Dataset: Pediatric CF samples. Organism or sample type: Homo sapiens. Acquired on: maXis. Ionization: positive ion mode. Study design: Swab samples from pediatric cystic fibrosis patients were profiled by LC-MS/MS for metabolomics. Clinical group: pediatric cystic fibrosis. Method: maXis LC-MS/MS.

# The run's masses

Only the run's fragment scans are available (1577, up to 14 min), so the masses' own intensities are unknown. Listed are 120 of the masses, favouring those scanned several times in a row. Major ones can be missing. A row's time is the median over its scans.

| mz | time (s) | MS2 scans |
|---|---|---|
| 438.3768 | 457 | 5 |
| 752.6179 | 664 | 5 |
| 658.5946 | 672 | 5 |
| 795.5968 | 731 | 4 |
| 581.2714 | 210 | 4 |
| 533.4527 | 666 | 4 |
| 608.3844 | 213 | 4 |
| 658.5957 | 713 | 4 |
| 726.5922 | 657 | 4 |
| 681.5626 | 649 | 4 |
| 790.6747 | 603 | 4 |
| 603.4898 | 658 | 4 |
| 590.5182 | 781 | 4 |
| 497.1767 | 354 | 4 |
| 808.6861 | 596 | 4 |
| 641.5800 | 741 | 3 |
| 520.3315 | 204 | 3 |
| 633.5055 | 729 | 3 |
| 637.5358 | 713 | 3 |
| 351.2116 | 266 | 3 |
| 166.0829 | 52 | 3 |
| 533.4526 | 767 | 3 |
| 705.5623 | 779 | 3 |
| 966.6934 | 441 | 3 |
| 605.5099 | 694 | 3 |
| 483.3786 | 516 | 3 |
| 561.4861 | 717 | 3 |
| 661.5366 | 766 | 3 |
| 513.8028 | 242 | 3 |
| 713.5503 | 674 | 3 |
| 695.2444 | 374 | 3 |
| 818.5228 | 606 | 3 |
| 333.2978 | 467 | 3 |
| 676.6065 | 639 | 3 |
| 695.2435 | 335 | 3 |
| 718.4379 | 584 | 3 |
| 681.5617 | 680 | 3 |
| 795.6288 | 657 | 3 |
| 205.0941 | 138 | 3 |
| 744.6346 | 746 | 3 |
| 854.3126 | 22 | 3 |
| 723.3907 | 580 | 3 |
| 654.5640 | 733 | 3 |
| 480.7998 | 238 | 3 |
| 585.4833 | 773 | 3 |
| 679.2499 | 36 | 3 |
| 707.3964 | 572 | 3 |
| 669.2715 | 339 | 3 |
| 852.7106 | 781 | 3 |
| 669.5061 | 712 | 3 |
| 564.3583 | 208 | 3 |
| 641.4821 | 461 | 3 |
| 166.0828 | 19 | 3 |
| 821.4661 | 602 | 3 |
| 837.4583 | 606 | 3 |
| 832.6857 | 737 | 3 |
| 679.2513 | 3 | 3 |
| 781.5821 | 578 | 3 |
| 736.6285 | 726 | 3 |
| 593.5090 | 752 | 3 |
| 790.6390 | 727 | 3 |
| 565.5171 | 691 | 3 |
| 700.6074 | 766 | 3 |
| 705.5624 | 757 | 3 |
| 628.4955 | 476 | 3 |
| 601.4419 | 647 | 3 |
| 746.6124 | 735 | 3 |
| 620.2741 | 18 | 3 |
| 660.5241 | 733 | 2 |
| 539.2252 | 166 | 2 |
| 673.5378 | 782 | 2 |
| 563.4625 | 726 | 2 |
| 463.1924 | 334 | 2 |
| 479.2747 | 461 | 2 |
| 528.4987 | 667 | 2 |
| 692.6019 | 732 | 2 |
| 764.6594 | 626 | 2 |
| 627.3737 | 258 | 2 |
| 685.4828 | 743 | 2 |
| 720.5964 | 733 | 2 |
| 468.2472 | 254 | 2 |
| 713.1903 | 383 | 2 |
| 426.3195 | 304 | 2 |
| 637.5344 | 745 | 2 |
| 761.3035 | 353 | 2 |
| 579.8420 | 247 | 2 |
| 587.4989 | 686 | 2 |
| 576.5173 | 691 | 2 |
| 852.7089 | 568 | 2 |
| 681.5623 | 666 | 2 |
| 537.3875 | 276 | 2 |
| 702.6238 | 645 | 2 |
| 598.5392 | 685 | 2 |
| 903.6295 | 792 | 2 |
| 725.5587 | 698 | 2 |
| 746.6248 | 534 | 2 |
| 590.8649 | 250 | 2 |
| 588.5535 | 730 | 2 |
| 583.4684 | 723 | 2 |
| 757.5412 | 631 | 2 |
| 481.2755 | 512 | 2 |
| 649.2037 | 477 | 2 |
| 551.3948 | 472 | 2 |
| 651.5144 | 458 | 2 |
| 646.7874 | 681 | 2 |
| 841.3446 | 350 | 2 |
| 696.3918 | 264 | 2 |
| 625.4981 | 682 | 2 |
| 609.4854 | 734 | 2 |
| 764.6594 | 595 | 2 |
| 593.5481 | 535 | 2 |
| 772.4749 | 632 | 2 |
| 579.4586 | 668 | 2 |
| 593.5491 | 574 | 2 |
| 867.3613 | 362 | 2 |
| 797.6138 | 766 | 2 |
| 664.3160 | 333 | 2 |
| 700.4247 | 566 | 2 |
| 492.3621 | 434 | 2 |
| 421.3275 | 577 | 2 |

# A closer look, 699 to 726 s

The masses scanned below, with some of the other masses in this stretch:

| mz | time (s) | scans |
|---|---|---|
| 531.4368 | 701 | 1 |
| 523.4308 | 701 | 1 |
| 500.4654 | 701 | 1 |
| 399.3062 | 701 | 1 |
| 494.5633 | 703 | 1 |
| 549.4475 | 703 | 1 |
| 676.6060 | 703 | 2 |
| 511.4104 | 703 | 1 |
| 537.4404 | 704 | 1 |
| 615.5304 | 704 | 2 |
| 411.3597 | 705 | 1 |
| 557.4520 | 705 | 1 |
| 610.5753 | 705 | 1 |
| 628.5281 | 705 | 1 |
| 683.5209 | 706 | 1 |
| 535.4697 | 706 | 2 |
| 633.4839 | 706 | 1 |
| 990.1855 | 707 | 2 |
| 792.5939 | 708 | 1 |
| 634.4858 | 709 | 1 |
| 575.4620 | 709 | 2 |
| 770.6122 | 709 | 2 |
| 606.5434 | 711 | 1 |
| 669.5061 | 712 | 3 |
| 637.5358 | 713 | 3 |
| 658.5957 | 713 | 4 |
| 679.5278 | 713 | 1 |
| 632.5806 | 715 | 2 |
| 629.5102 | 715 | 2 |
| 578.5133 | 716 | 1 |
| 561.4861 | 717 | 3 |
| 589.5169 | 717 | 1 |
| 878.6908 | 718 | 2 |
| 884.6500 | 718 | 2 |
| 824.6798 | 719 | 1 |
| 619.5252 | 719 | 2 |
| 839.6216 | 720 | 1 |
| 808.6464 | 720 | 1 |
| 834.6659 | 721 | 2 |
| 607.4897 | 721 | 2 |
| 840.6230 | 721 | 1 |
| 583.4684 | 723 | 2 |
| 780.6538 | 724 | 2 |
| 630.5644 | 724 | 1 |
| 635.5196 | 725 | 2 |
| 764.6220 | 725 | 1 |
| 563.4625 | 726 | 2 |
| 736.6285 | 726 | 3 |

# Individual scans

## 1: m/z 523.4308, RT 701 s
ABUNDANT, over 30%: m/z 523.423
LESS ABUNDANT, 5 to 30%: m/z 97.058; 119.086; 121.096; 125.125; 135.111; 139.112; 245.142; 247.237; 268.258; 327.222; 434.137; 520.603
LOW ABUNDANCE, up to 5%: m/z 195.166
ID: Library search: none. No formula scored well. Low-mass fragments fit 139.112 C9H15O+.

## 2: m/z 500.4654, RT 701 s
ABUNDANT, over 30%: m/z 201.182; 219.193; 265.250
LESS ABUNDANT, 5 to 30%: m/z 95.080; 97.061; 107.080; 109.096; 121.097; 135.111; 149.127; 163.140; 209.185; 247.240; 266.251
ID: Ion formula probably C30H62NO4+. Much of the strong signal is not assigned to this ion.

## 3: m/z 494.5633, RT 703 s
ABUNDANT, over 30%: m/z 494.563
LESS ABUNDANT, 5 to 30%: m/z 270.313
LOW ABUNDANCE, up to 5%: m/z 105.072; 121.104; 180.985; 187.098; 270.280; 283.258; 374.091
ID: Ion formula probably C34H72N+.

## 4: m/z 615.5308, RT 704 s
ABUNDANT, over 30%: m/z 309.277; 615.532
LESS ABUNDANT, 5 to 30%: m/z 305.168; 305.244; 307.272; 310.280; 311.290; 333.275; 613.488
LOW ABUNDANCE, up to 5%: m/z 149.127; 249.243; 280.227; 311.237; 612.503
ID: Ion formula probably C38H72NaO4+. Estimated probability 0.59.
Peak formulas, by exact mass:
- 305.244: C18H34NaO2+
- 309.277: C20H37O2+
- 333.275: C20H38NaO2+
- 615.532: precursor
Candidates for C38H72O4 [M+Na]+, with the chance of each:
- ethyl (E)-18-octadecanoyloxyoctadec-9-enoate, CCCCCCCCCCCCCCCCCC(=O)OCCCCCCCCC=CCCCCCCCC(=O)OCC (21%)
- 2-[(Z)-octadec-9-enoyl]oxyethyl octadecanoate, CCCCCCCCC=CCCCCCCCC(=O)OCCOC(=O)CCCCCCCCCCCCCCCCC (12%)
- not listed (67%)

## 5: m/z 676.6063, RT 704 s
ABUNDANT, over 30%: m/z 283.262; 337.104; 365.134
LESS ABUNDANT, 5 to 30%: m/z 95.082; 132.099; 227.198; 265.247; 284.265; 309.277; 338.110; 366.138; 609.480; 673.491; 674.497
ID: Ion formula probably C39H82NO7+.

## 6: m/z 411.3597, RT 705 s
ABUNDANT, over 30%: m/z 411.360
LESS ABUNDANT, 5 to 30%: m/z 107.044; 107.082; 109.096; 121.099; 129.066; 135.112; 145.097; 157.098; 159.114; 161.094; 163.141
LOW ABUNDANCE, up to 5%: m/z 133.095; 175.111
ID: Ion formula probably C29H47O+.

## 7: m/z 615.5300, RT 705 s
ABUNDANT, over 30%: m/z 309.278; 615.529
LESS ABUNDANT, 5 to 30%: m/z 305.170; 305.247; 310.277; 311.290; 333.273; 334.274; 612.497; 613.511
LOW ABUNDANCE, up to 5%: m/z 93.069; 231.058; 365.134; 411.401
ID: Ion formula probably C38H72NaO4+.

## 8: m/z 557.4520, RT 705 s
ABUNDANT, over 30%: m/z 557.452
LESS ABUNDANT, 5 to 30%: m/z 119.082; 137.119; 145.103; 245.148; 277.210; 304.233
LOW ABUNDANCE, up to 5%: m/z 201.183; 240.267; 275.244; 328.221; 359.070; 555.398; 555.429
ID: Ion formula probably C34H62NaO4+. This ion alone may not settle the call.

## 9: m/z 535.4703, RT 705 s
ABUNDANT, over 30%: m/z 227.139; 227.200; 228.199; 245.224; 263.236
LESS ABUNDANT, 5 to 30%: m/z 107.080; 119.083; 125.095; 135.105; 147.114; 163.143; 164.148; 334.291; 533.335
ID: Ion formula probably C34H63O4+. Much of the strong signal is not assigned to this ion.

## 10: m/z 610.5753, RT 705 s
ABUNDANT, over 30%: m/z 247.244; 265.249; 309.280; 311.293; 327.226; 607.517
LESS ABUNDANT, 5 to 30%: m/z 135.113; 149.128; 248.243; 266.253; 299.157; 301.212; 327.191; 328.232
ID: Ion formula probably C38H76NO4+. Much of the strong signal is not assigned to this ion.

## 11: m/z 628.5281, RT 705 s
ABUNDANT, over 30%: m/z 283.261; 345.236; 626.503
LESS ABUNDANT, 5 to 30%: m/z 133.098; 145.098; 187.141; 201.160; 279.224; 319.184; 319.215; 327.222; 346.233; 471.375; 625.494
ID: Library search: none. No formula scored well.

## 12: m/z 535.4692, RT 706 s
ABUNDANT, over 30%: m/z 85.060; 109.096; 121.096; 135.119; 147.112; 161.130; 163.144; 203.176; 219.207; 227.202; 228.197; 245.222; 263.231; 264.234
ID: Ion formula probably C34H63O4+. Much of the strong signal is not assigned to this ion.

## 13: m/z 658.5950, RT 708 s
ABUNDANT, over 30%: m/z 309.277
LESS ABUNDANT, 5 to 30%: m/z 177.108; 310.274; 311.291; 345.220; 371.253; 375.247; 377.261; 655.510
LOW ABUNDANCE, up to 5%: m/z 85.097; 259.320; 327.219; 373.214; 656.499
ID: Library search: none. Candidate ion formulas, none certain: C39H80NO6+, score 0.30.

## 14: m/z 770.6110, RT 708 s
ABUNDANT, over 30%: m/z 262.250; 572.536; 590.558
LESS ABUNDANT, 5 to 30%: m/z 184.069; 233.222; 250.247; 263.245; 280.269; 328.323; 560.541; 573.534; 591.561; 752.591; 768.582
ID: Ion formula probably C44H84NO9+. Much of the strong signal is not assigned to this ion.

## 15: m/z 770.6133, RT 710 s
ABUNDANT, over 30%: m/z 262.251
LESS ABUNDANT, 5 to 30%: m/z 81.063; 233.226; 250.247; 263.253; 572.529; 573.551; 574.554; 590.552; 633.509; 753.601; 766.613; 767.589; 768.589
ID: The ion is C44H84NO9+.

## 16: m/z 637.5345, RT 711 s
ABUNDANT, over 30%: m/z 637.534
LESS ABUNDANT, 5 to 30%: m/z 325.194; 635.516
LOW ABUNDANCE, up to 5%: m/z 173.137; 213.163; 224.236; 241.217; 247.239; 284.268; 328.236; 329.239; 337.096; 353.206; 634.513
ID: Ion formula probably C39H73O6+. This scan alone may not settle the call.

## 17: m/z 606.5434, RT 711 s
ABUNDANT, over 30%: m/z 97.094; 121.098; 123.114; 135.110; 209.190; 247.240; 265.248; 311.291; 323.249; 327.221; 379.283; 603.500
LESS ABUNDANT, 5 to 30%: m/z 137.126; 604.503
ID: Ion formula probably C38H72NO4+.

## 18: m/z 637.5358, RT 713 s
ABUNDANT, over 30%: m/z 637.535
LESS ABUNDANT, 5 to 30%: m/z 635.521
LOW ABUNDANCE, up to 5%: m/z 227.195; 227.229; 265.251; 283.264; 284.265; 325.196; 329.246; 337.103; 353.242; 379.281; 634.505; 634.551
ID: Ion formula probably C39H73O6+. This scan alone may not settle the call.

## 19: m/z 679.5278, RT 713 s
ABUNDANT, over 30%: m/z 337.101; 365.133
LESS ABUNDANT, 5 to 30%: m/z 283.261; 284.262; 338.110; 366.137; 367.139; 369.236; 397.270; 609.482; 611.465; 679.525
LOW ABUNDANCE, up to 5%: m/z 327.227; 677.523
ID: Ion formula probably C44H71O5+. This ion alone may not settle the call.

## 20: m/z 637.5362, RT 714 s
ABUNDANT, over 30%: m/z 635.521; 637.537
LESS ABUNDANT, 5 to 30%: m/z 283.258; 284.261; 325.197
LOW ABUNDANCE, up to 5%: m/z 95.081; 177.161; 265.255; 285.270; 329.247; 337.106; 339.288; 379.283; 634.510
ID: Ion formula probably C39H73O6+. This scan alone may not settle the call.

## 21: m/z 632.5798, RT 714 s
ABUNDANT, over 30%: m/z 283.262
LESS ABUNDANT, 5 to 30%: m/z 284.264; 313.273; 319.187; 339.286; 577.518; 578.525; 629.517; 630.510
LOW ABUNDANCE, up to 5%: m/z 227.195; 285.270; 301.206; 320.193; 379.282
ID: [M+NH4]+ of C37H74O6; a weak lead is CCCCCCCCCCCCCCCC(=O)OCCOCCOCCOCCOCCCCCCCCCCCCC or something close to it. Estimated probability 0.51. Likely class: Fatty Acyls.
Peak formulas, by exact mass:
- 283.262: C18H35O2+
- 313.273: C19H37O3+
Candidates for C37H74O6 [M+NH4]+, with the chance of each:
- CCCCCCCCCCCCCCCC(=O)OCCOCCOCCOCCOCCCCCCCCCCCCC (39%)
- not listed (61%)

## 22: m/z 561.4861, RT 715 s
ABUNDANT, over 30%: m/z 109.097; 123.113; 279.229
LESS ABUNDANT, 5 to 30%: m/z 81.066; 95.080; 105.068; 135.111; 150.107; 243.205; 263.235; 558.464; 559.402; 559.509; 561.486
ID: Ion formula probably C36H65O4+. This scan alone may not settle the call. Much of the strong signal is not assigned to this ion.

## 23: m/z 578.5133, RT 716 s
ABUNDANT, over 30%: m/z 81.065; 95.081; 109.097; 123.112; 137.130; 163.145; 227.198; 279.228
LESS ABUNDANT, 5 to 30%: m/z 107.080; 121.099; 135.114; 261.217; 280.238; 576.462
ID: Ion formula probably C36H68NO4+. Much of the strong signal is not assigned to this ion.

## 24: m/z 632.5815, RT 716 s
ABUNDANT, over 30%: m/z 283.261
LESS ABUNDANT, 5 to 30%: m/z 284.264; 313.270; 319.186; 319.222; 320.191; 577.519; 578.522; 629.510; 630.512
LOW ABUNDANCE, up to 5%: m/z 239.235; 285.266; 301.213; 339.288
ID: The ion is C37H78NO6+. Much of the strong signal is not assigned to this ion.

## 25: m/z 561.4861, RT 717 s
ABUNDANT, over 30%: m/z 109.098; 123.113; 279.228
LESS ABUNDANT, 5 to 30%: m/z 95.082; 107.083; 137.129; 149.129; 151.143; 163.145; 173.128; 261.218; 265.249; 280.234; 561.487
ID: Ion formula probably C36H65O4+. This scan alone may not settle the call. Much of the strong signal is not assigned to this ion.

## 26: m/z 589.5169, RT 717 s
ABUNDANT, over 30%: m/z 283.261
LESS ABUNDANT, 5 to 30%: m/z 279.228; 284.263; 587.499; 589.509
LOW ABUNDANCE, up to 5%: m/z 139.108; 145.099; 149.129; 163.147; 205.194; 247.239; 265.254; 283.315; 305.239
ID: Ion formula probably C38H69O4+. This ion alone may not settle the call. Estimated probability 0.54.
Peak formulas, by exact mass:
- 283.261: C18H35O2+

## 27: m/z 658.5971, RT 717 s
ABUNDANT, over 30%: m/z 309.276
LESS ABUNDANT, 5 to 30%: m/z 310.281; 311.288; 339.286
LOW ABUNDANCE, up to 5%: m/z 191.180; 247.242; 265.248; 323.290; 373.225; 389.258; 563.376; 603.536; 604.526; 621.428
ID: Ion formula probably C39H80NO6+. Estimated probability 0.59.
Peak formulas, by exact mass:
- 309.276: C20H37O2+
Candidates for C39H76O6 [M+NH4]+, with the chance of each:
- CCCCCCCCC=CCCCCCCCC(=O)OCCOCCOCCOCCOCCCCCCCCCCCCC (in silico) (15%)
- not listed (85%)

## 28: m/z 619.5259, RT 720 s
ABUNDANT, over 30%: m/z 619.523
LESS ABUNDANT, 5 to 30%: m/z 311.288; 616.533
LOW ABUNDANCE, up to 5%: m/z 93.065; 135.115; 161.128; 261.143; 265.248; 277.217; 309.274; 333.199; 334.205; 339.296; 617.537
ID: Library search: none. No formula scored well. Low-mass fragments fit 161.128 C7H17N2O2+.

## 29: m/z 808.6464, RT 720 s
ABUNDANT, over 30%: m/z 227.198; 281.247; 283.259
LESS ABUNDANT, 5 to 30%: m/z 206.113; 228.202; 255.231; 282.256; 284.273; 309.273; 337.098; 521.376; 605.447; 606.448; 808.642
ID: The ion is C44H90NO11+. This scan alone may not settle the call. Much of the strong signal is not assigned to this ion.

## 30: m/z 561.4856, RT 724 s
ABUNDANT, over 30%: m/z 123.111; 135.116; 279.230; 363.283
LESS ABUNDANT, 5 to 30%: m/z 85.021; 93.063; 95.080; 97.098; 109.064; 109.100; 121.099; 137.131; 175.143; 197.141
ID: Ion formula probably C36H65O4+. Much of the strong signal is not assigned to this ion.

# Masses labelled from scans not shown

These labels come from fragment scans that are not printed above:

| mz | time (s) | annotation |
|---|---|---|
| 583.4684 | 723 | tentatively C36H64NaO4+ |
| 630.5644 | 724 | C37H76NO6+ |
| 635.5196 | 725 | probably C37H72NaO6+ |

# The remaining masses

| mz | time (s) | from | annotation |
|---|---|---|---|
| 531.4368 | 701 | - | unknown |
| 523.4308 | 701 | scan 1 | unknown |
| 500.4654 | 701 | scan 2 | tentatively C30H62NO4+ (the spectrum may be mixed) |
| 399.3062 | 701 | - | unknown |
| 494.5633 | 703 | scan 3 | tentatively C34H72N+ |
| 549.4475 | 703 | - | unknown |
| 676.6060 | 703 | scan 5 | tentatively C39H82NO7+ |
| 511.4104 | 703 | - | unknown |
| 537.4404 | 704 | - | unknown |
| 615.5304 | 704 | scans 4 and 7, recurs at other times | tentatively C38H72NaO4+ (perhaps background, or a peak's tail) |
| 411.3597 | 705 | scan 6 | tentatively C29H47O+ |
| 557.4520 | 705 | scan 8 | tentatively C34H62NaO4+ |
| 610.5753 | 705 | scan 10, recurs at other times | tentatively C38H76NO4+ (the spectrum may be mixed) (perhaps background, or a peak's tail) |
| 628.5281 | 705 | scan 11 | unknown |
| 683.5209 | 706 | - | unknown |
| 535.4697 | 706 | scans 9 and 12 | tentatively C34H63O4+ (the spectrum may be mixed) |
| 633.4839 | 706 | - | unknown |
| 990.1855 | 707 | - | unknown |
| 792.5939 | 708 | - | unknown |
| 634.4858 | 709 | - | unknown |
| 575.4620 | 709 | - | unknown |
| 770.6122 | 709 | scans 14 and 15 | tentatively C44H84NO9+ (the spectrum may be mixed) |
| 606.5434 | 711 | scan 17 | tentatively C38H72NO4+ |
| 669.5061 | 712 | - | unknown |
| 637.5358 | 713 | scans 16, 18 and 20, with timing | tentatively C39H73O6+, though it may just be [M+Na]+ of the molecule that gives 632.5806 (C37H74O6), usually a lab contaminant |
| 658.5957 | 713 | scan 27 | tentatively C39H80NO6+ |
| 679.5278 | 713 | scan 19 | tentatively C44H71O5+ |
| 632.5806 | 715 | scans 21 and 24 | tentatively CCCCCCCCCCCCCCCC(=O)OCCOCCOCCOCCOCCCCCCCCCCCCC or an isomer, C37H74O6 [M+NH4]+, usually a lab contaminant |
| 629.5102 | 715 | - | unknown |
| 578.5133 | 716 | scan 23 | tentatively C36H68NO4+ (the spectrum may be mixed) |
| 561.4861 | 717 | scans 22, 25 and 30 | tentatively C36H65O4+ (the spectrum may be mixed) |
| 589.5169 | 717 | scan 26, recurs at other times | tentatively C38H69O4+ (perhaps background, or a peak's tail) |
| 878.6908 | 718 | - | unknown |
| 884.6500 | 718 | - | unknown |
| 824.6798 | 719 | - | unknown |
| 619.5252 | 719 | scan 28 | unknown |
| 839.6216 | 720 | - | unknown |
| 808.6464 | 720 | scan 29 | probably C44H90NO11+ (the spectrum may be mixed) |
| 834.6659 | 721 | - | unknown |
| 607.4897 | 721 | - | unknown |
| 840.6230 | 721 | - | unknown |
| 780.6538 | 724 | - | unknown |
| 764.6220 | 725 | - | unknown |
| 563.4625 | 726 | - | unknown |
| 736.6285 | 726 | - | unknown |